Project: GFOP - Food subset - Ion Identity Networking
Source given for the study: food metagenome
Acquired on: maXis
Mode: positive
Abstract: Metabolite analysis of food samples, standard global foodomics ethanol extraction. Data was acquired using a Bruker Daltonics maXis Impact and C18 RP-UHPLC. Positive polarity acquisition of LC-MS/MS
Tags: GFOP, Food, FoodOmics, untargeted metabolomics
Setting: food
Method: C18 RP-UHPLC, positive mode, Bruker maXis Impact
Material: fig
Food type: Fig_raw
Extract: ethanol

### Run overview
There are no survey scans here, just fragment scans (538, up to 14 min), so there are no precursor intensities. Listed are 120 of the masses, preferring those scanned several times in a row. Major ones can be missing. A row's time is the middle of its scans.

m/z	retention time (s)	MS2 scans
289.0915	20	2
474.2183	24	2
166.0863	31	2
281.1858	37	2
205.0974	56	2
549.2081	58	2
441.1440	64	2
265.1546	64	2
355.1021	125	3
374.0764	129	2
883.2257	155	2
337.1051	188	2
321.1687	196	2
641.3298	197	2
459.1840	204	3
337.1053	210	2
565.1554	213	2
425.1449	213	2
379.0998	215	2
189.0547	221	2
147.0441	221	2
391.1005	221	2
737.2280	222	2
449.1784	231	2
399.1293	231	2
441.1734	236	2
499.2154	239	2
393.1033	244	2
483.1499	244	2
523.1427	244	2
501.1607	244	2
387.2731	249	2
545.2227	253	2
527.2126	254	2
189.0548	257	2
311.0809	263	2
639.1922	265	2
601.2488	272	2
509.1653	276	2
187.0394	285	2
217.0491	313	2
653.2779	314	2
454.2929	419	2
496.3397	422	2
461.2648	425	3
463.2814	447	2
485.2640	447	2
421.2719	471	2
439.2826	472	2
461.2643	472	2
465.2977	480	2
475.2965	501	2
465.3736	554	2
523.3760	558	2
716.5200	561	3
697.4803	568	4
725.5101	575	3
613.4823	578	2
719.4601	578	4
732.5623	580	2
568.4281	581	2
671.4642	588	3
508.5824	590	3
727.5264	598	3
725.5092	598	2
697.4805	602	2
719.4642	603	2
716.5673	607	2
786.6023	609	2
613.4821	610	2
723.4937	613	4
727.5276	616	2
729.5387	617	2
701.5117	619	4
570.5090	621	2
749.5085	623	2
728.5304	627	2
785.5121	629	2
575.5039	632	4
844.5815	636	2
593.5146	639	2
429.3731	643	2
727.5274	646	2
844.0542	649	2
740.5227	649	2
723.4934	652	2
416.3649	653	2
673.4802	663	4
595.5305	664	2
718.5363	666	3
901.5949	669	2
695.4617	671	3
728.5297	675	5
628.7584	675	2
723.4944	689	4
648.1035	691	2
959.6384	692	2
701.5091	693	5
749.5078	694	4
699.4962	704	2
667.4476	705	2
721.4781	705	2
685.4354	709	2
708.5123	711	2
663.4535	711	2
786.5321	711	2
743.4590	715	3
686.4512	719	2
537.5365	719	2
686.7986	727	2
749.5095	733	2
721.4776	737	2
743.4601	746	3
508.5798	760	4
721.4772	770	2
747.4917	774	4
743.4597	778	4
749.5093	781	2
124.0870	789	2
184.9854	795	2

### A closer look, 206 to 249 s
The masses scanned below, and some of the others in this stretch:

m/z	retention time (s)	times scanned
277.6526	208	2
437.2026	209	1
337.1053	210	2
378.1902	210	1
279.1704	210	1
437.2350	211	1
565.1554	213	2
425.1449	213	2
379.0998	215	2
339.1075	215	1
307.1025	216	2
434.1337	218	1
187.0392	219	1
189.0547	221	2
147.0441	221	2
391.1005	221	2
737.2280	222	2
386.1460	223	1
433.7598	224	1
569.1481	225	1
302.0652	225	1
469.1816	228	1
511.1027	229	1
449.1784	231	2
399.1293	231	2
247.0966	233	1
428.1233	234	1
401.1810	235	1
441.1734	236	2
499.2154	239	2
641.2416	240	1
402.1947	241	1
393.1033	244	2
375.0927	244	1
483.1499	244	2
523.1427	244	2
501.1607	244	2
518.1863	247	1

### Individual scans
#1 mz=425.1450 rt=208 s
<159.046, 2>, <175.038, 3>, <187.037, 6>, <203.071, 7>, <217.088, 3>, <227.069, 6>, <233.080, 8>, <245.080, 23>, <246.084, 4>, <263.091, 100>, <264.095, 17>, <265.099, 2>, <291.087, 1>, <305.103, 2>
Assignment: Ion C20H25O10+, likely [M+H]+ of C20H24O10; structure open. Class: Coumarins and derivatives.
Peak assignments:
263.091 C14H15O5+
245.080 C14H13O4+
233.080 C13H13O4+
203.071 C12H11O3+

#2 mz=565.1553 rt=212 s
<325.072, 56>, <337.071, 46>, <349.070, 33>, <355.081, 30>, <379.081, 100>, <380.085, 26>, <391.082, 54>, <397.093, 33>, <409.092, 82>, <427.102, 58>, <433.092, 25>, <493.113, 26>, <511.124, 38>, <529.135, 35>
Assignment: Composition C26H29O14+; not identified further. Class: Flavonoids.
Peak assignments:
529.135 C26H25O12+ (loss of 2 H2O)
511.124 C26H23O11+ (loss of 3 H2O)
493.113 C26H21O10+
433.092 C24H17O8+
427.102 C22H19O9+
397.093 C21H17O8+
355.081 C19H15O7+
337.071 C19H13O6+
325.072 C18H13O6+

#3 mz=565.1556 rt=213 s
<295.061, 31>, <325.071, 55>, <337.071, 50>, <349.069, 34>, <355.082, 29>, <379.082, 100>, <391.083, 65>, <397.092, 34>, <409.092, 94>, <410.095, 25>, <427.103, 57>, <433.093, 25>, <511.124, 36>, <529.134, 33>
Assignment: Composition C26H29O14+; not identified further. Class: Flavonoids.
Peak assignments:
529.134 C26H25O12+ (loss of 2 H2O)
511.124 C26H23O11+ (loss of 3 H2O)
433.093 C24H17O8+
427.103 C22H19O9+
397.092 C21H17O8+
355.082 C19H15O7+
337.071 C19H13O6+
325.071 C18H13O6+
295.061 C17H11O5+

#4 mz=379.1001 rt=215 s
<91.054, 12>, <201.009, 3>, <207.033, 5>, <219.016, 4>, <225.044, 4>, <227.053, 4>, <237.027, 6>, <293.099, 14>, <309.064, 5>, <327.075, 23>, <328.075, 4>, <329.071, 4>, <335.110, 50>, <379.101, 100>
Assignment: Tentatively O=C(O)CC(=O)OCC1OC(OCc2ccccc2)C(O)C(O)C1O or a related isomer (C16H20O9, [M+Na]+).
Peak assignments:
379.101 C16H20NaO9+ precursor
335.110 C15H20NaO7+ (loss of CO2)
293.099 C13H18NaO6+ (loss of C3H2O3)
227.053 C8H12NaO6+
91.054 C7H7+

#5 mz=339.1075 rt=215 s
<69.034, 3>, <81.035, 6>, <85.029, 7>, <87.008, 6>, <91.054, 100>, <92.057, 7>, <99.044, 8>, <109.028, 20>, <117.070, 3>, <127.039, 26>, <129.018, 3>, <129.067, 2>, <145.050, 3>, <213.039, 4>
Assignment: Composition C16H19O8+; not identified further.
Peak assignments:
127.039 C6H7O3+
109.028 C6H5O2+
99.044 C5H7O2+
91.054 C7H7+
87.008 C3H3O3+
85.029 C4H5O2+

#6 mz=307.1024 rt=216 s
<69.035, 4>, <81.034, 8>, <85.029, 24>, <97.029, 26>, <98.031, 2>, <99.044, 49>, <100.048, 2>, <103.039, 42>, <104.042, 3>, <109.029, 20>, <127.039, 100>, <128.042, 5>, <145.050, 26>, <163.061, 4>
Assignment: Composition C12H19O9+; not identified further.
Peak assignments:
145.050 C6H9O4+
127.039 C6H7O3+
109.029 C6H5O2+
103.039 C4H7O3+
99.044 C5H7O2+
97.029 C5H5O2+
85.029 C4H5O2+
81.034 C5H5O+

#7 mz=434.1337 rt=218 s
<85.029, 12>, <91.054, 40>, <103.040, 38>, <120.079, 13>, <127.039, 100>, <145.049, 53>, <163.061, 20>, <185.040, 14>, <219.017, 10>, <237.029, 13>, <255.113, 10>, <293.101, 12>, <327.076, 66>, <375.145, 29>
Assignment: Fragments with one fitting formula: 127.039 C6H7O3+, 103.040 C4H7O3+, 91.054 C7H7+. Often a marker: 91.054 (benzyl or tropylium); isomers are possible.

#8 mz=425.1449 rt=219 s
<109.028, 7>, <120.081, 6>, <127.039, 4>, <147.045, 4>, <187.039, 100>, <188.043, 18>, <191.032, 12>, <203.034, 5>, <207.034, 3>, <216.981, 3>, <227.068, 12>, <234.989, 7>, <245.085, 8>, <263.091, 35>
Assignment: Ion C20H25O10+, likely [M+H]+ of C20H24O10; structure open. Class: Coumarins and derivatives. A better scan would help confirm this.
Peak assignments:
263.091 C14H15O5+
203.034 C11H7O4+
187.039 C11H7O3+
109.028 C6H5O2+

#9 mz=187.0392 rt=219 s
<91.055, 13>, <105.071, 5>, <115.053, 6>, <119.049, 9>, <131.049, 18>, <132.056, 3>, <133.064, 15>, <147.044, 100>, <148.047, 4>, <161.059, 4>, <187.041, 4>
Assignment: Best ion formula, uncertain: C11H7O3+.
Peak assignments:
187.041 C11H7O3+ precursor
131.049 C9H7O+ (loss of C2O2)
115.053 C9H7+ (loss of C2O3)

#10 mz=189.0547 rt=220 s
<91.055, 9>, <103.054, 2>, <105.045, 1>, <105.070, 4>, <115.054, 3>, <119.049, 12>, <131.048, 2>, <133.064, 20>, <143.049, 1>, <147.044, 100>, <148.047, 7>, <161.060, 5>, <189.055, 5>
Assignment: Composition C11H9O3+; not identified further.
Peak assignments:
189.055 C11H9O3+ precursor
161.060 C10H9O2+ (loss of CO)
147.044 C9H7O2+ (loss of C2H2O)
133.064 C9H9O+ (loss of C2O2)
119.049 C8H7O+ (loss of C3H2O2)
105.070 C8H9+ (loss of C3O3)
91.055 C7H7+ (loss of C4H2O3)

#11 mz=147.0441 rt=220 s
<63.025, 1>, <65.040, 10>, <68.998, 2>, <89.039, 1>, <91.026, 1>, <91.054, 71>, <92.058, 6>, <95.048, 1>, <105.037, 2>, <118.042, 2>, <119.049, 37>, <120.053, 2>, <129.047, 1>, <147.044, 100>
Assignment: Composition C9H7O2+; not identified further.
Peak assignments:
147.044 C9H7O2+ precursor
119.049 C8H7O+ (loss of CO)
91.054 C7H7+ (loss of C2O2)

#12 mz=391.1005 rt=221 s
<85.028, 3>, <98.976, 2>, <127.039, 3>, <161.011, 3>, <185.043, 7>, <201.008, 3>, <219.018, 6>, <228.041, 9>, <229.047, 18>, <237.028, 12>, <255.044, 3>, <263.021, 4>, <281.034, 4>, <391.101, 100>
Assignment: Precursor loses C6H10O5 to 229.047. Fragments with one fitting formula: 127.039 C6H7O3+, 85.028 C4H5O2+.

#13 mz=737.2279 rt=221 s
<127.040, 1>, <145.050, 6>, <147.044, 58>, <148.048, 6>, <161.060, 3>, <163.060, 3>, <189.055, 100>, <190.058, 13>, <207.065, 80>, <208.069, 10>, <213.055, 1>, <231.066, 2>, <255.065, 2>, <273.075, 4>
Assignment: Composition C34H41O18+; not identified further.
Peak assignments:
207.065 C11H11O4+
189.055 C11H9O3+
147.044 C9H7O2+
145.050 C6H9O4+

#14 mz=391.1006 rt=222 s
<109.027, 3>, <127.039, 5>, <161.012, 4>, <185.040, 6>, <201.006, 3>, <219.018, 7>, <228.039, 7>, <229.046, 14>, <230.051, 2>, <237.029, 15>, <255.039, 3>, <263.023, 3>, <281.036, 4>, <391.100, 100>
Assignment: Fragments with one fitting formula: 127.039 C6H7O3+.

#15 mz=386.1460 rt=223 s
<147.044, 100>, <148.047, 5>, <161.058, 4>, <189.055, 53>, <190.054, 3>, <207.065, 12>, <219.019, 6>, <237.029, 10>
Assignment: Ion C17H24NO9+, likely [M+NH4]+ of C17H20O9; structure open. Class: Organooxygen compounds.
Structure candidates for C17H20O9 [M+NH4]+, most likely first:
O=C(O)CCc1c(OC2OC(CO)C(O)C(O)C2O)ccc2occc12 0.07
Cnidioside A, O=C(O)CCc1cc2ccoc2cc1OC1OC(CO)C(O)C(O)C1O 0.04
other 0.89
Peak assignments:
207.065 C11H11O4+
189.055 C11H9O3+
147.044 C9H7O2+

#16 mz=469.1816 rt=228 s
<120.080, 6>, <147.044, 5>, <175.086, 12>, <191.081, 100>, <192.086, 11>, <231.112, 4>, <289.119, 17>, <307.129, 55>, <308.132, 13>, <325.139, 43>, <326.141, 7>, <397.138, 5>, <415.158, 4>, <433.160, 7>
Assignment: Best ion formula, uncertain: C21H29N2O10+.
Peak assignments:
433.160 C21H25N2O8+ (loss of 2 H2O)
397.138 C21H21N2O6+
325.139 C15H21N2O6+
307.129 C15H19N2O5+
289.119 C15H17N2O4+
231.112 C13H15N2O2+
191.081 C10H11N2O2+
175.086 C10H11N2O+
147.044 C9H7O2+
120.080 C8H10N+

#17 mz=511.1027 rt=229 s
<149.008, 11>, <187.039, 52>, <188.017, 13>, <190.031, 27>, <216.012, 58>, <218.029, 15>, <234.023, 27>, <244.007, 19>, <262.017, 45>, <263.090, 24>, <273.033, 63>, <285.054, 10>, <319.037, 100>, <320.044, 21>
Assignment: Not annotated.

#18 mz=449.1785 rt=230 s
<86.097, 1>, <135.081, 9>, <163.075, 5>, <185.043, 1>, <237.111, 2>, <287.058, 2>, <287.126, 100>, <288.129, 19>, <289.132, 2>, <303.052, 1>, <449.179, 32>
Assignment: Ion C21H30NaO9+, likely [M+Na]+ of C21H30O9; structure open.
Peak assignments:
449.179 C21H30NaO9+ precursor
287.126 C15H20NaO4+
163.075 C10H11O2+
135.081 C9H11O+

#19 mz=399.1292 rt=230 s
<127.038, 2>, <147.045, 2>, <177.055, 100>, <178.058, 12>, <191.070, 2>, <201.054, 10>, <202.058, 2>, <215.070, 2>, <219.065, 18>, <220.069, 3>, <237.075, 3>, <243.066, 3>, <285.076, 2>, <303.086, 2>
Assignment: Ion C18H23O10+, likely [M+H]+ of C18H22O10; structure open. Class: Organooxygen compounds.
Structure candidates for C18H22O10 [M+H]+, most likely first:
Picraquassioside A, COc1c(CCC(=O)O)c(OC2OC(CO)C(O)C(O)C2O)cc2occc12 0.07
COc1cc2occc2c(OC2OC(CO)C(O)C(O)C2O)c1CCC(=O)O 0.04
other 0.89
Peak assignments:
219.065 C12H11O4+
201.054 C12H9O3+
177.055 C10H9O3+

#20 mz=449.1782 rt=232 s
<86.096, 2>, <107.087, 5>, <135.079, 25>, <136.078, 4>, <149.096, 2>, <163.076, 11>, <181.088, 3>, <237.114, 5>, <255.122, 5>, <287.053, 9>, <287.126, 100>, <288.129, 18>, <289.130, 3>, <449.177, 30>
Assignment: Ion C21H30NaO9+, likely [M+Na]+ of C21H30O9; structure open.
Peak assignments:
449.177 C21H30NaO9+ precursor
287.126 C15H20NaO4+
287.053 C13H12NaO6+
255.122 C13H19O5+
163.076 C10H11O2+

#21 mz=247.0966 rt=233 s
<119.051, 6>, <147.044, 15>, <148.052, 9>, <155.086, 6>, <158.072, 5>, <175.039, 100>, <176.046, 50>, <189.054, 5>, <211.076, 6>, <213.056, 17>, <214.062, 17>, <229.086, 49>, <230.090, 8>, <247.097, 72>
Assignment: Level 2: Marmesin | C14H14O4 | [M+H]+ | CC(C)(O)C1Cc2cc3ccc(=O)oc3cc2O1. (Phenylpropanoids and polyketides / Coumarins and derivatives).
Peak assignments:
247.097 C14H15O4+ precursor
229.086 C14H13O3+ (loss of H2O)
214.062 C13H10O3+•
211.076 C14H11O2+ (loss of 2 H2O)
176.046 C10H8O3+•
175.039 C10H7O3+ (loss of C4H8O)
155.086 C12H11+ (loss of C2H4O4)
147.044 C9H7O2+

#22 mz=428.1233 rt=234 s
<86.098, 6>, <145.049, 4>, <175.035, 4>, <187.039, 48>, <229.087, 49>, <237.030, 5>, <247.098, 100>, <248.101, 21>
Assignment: No annotation.

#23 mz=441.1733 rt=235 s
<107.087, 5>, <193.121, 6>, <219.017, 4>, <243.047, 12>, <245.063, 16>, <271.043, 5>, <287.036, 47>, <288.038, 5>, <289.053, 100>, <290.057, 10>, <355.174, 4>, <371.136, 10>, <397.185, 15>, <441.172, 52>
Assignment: Ion C19H30NaO10+, likely [M+Na]+ of C19H30O10; structure open.
Structure candidates for C19H30O10 [M+Na]+, most likely first:
CC(C)C1=CC(OC2OC(COC(=O)CC(=O)O)C(O)C(O)C2O)C(C)(O)CC1 0.17
C=CC(C)(O)CCC=C(C)COC1OC(COC(=O)CC(=O)O)C(O)C(O)C1O (in silico) 0.05
other 0.78
Peak assignments:
441.172 C19H30NaO10+ precursor
397.185 C18H30NaO8+ (loss of CO2)
289.053 C9H14NaO9+
287.036 C9H12NaO9+
271.043 C9H12NaO8+
245.063 C8H14NaO7+
243.047 C8H12NaO7+

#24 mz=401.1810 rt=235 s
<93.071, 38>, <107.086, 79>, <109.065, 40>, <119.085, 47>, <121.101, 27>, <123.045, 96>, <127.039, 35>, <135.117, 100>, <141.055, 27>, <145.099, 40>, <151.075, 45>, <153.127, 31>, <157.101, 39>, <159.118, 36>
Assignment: Fragments with one fitting formula: 159.118 C12H15+, 157.101 C12H13+, 153.127 C10H17O+, 141.055 C7H9O3+, 135.117 C10H15+, 127.039 C6H7O3+, 123.045 C7H7O2+, 121.101 C9H13+, 119.085 C9H11+, 109.065 C7H9O+, 93.071 C7H9+.

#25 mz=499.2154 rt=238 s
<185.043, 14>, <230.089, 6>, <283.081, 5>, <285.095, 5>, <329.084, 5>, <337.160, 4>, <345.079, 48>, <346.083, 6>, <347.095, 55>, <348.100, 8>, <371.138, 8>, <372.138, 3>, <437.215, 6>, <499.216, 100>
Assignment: Ion C22H36NaO11+, likely [M+Na]+ of C22H36O11; structure open.
Structure candidates for C22H36O11 [M+Na]+, most likely first:
C=CC(C)(CCC=C(C)CO)OC1OC(COC(=O)CC(C)(O)CC(=O)O)C(O)C(O)C1O (in silico) 0.14
other 0.86
Peak assignments:
499.216 C22H36NaO11+ precursor
437.215 C21H34NaO8+ (loss of CH2O3)
347.095 C12H20NaO10+
345.079 C12H18NaO10+
329.084 C12H18NaO9+
285.095 C11H18NaO7+
283.081 C13H15O7+
185.043 C6H10NaO5+

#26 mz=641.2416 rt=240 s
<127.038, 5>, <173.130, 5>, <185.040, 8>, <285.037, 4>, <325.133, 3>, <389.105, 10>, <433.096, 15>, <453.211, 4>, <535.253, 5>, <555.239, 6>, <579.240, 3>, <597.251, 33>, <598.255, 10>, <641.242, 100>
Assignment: Ion C28H42NaO15+, likely [M+Na]+ of C28H42O15; structure open.
Structure candidates for C28H42O15 [M+Na]+, most likely first:
CC(CCC1C(CO)=CC(=O)CC1(C)C)OC1OC(COC(=O)CC(=O)O)C(O)C(OC(=O)CC(C)(O)CC(=O)O)C1O 0.17
other 0.83
Peak assignments:
641.242 C28H42NaO15+ precursor
597.251 C27H42NaO13+ (loss of CO2)
579.240 C27H40NaO12+ (loss of CH2O3)
535.253 C26H40NaO10+
389.105 C14H22NaO11+
285.037 C13H10NaO6+

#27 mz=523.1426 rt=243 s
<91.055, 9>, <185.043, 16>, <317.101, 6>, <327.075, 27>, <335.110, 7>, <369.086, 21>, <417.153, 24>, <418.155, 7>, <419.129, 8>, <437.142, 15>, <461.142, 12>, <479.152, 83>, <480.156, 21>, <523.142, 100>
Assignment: Ion C22H28NaO13+, likely [M+Na]+ of C22H28O13; structure open.
Peak assignments:
523.142 C22H28NaO13+ precursor
479.152 C21H28NaO11+ (loss of CO2)
461.142 C21H26NaO10+ (loss of CH2O3)
437.142 C19H26NaO10+ (loss of C3H2O3)
417.153 C20H26NaO8+
335.110 C15H20NaO7+
317.101 C15H18NaO6+
185.043 C6H10NaO5+
91.055 C7H7+

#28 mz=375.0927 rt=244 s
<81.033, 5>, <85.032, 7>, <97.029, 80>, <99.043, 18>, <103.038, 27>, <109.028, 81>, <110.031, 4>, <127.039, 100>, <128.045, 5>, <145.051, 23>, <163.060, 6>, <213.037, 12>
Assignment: Composition C15H19O11+; not identified further.
Peak assignments:
163.060 C6H11O5+
127.039 C6H7O3+
109.028 C6H5O2+
103.038 C4H7O3+
99.043 C5H7O2+
97.029 C5H5O2+
81.033 C5H5O+

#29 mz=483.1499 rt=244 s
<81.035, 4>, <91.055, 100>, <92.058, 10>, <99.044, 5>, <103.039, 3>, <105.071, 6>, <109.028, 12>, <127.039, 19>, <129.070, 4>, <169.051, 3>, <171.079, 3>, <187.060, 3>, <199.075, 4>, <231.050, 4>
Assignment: Composition C22H27O12+; not identified further.
Structure candidates for C22H26O12 [M+H]+, most likely first:
CC(=O)OC1C(COC(=O)CC(=O)O)OC(OCc2ccccc2)C(OC(C)=O)C1OC(C)=O (in silico) 0.11
CC(=O)OCC1OC(OC(=O)OCc2ccccc2)C(OC(C)=O)C(OC(C)=O)C1OC(C)=O 0.05
other 0.84
Peak assignments:
231.050 C9H11O7+
127.039 C6H7O3+
109.028 C6H5O2+
105.071 C8H9+
99.044 C5H7O2+
91.055 C7H7+

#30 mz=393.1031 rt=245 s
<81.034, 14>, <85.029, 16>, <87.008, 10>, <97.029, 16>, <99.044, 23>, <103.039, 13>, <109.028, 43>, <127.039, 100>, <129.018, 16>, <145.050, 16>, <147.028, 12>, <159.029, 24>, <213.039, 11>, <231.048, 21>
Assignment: Composition C15H21O12+; not identified further.
Peak assignments:
213.039 C9H9O6+
159.029 C6H7O5+
147.028 C5H7O5+
145.050 C6H9O4+
129.018 C5H5O4+
127.039 C6H7O3+
109.028 C6H5O2+
103.039 C4H7O3+
99.044 C5H7O2+
97.029 C5H5O2+
87.008 C3H3O3+
85.029 C4H5O2+
81.034 C5H5O+

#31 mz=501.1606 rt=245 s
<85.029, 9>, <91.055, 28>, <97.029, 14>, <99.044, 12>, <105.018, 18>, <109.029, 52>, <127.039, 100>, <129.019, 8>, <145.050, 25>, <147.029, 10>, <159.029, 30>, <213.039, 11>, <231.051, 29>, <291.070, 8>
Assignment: Appears at about the same time as scan 27, and together they fit one molecule, C22H28O13, as [M+Na]+ there and [M+H]+ here. The ion is then C22H29O13+.
Peak assignments:
231.051 C9H11O7+
213.039 C9H9O6+
159.029 C6H7O5+
147.029 C5H7O5+
145.050 C6H9O4+
129.019 C5H5O4+
127.039 C6H7O3+
109.029 C6H5O2+
105.018 C3H5O4+
99.044 C5H7O2+
97.029 C5H5O2+
91.055 C7H7+
85.029 C4H5O2+

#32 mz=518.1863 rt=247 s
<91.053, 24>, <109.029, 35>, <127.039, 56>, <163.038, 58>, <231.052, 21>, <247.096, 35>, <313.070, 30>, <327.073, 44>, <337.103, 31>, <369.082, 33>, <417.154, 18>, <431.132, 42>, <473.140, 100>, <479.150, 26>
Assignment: Elutes with scan 27, and together they fit one molecule, C22H28O13, as [M+Na]+ there and [M+NH4]+ here. That would make the ion C22H32NO13+.

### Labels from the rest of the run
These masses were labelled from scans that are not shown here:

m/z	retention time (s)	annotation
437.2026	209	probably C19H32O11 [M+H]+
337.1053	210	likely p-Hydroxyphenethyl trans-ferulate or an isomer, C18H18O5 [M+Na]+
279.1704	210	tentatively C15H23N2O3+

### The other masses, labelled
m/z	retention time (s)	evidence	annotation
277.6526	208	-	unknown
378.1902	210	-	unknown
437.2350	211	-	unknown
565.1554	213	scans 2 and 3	C26H29O14+
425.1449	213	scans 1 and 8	probably C20H24O10 [M+H]+
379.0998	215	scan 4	tentatively O=C(O)CC(=O)OCC1OC(OCc2ccccc2)C(O)C(O)C1O or an isomer, C16H20O9 [M+Na]+
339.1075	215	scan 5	C16H19O8+
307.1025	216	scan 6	C12H19O9+
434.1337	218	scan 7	unknown
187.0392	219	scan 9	tentatively C11H7O3+
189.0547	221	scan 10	C11H9O3+
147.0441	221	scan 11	C9H7O2+
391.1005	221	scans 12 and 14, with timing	probably [M+Na]+ of the molecule that gives 386.1460 (C17H20O9)
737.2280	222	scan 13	C34H41O18+
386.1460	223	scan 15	probably C17H20O9 [M+NH4]+
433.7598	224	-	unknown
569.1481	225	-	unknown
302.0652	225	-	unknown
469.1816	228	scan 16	tentatively C21H29N2O10+
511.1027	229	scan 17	unknown
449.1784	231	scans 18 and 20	probably C21H30O9 [M+Na]+
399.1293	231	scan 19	probably C18H22O10 [M+H]+
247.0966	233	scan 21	putatively Marmesin, C14H14O4 [M+H]+
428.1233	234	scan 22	unknown
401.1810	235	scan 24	unknown
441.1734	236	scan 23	probably C19H30O10 [M+Na]+
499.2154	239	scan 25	probably C22H36O11 [M+Na]+
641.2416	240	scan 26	probably C28H42O15 [M+Na]+
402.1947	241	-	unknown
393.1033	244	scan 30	C15H21O12+
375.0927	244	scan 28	C15H19O11+
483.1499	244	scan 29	C22H27O12+
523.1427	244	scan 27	probably C22H28O13 [M+Na]+
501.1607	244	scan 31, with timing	probably [M+H]+ of the molecule that gives 523.1427 (C22H28O13)
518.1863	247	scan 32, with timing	probably [M+NH4]+ of the molecule that gives 523.1427 (C22H28O13)

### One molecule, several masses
- At 223 s, 2 masses probably come from one molecule, C17H20O9: 386.1460 [M+NH4]+ and 391.1005 [M+Na]+.
- At 244 s, 3 masses probably come from one molecule, C22H28O13: 523.1427 [M+Na]+, 501.1607 [M+H]+ and 518.1863 [M+NH4]+.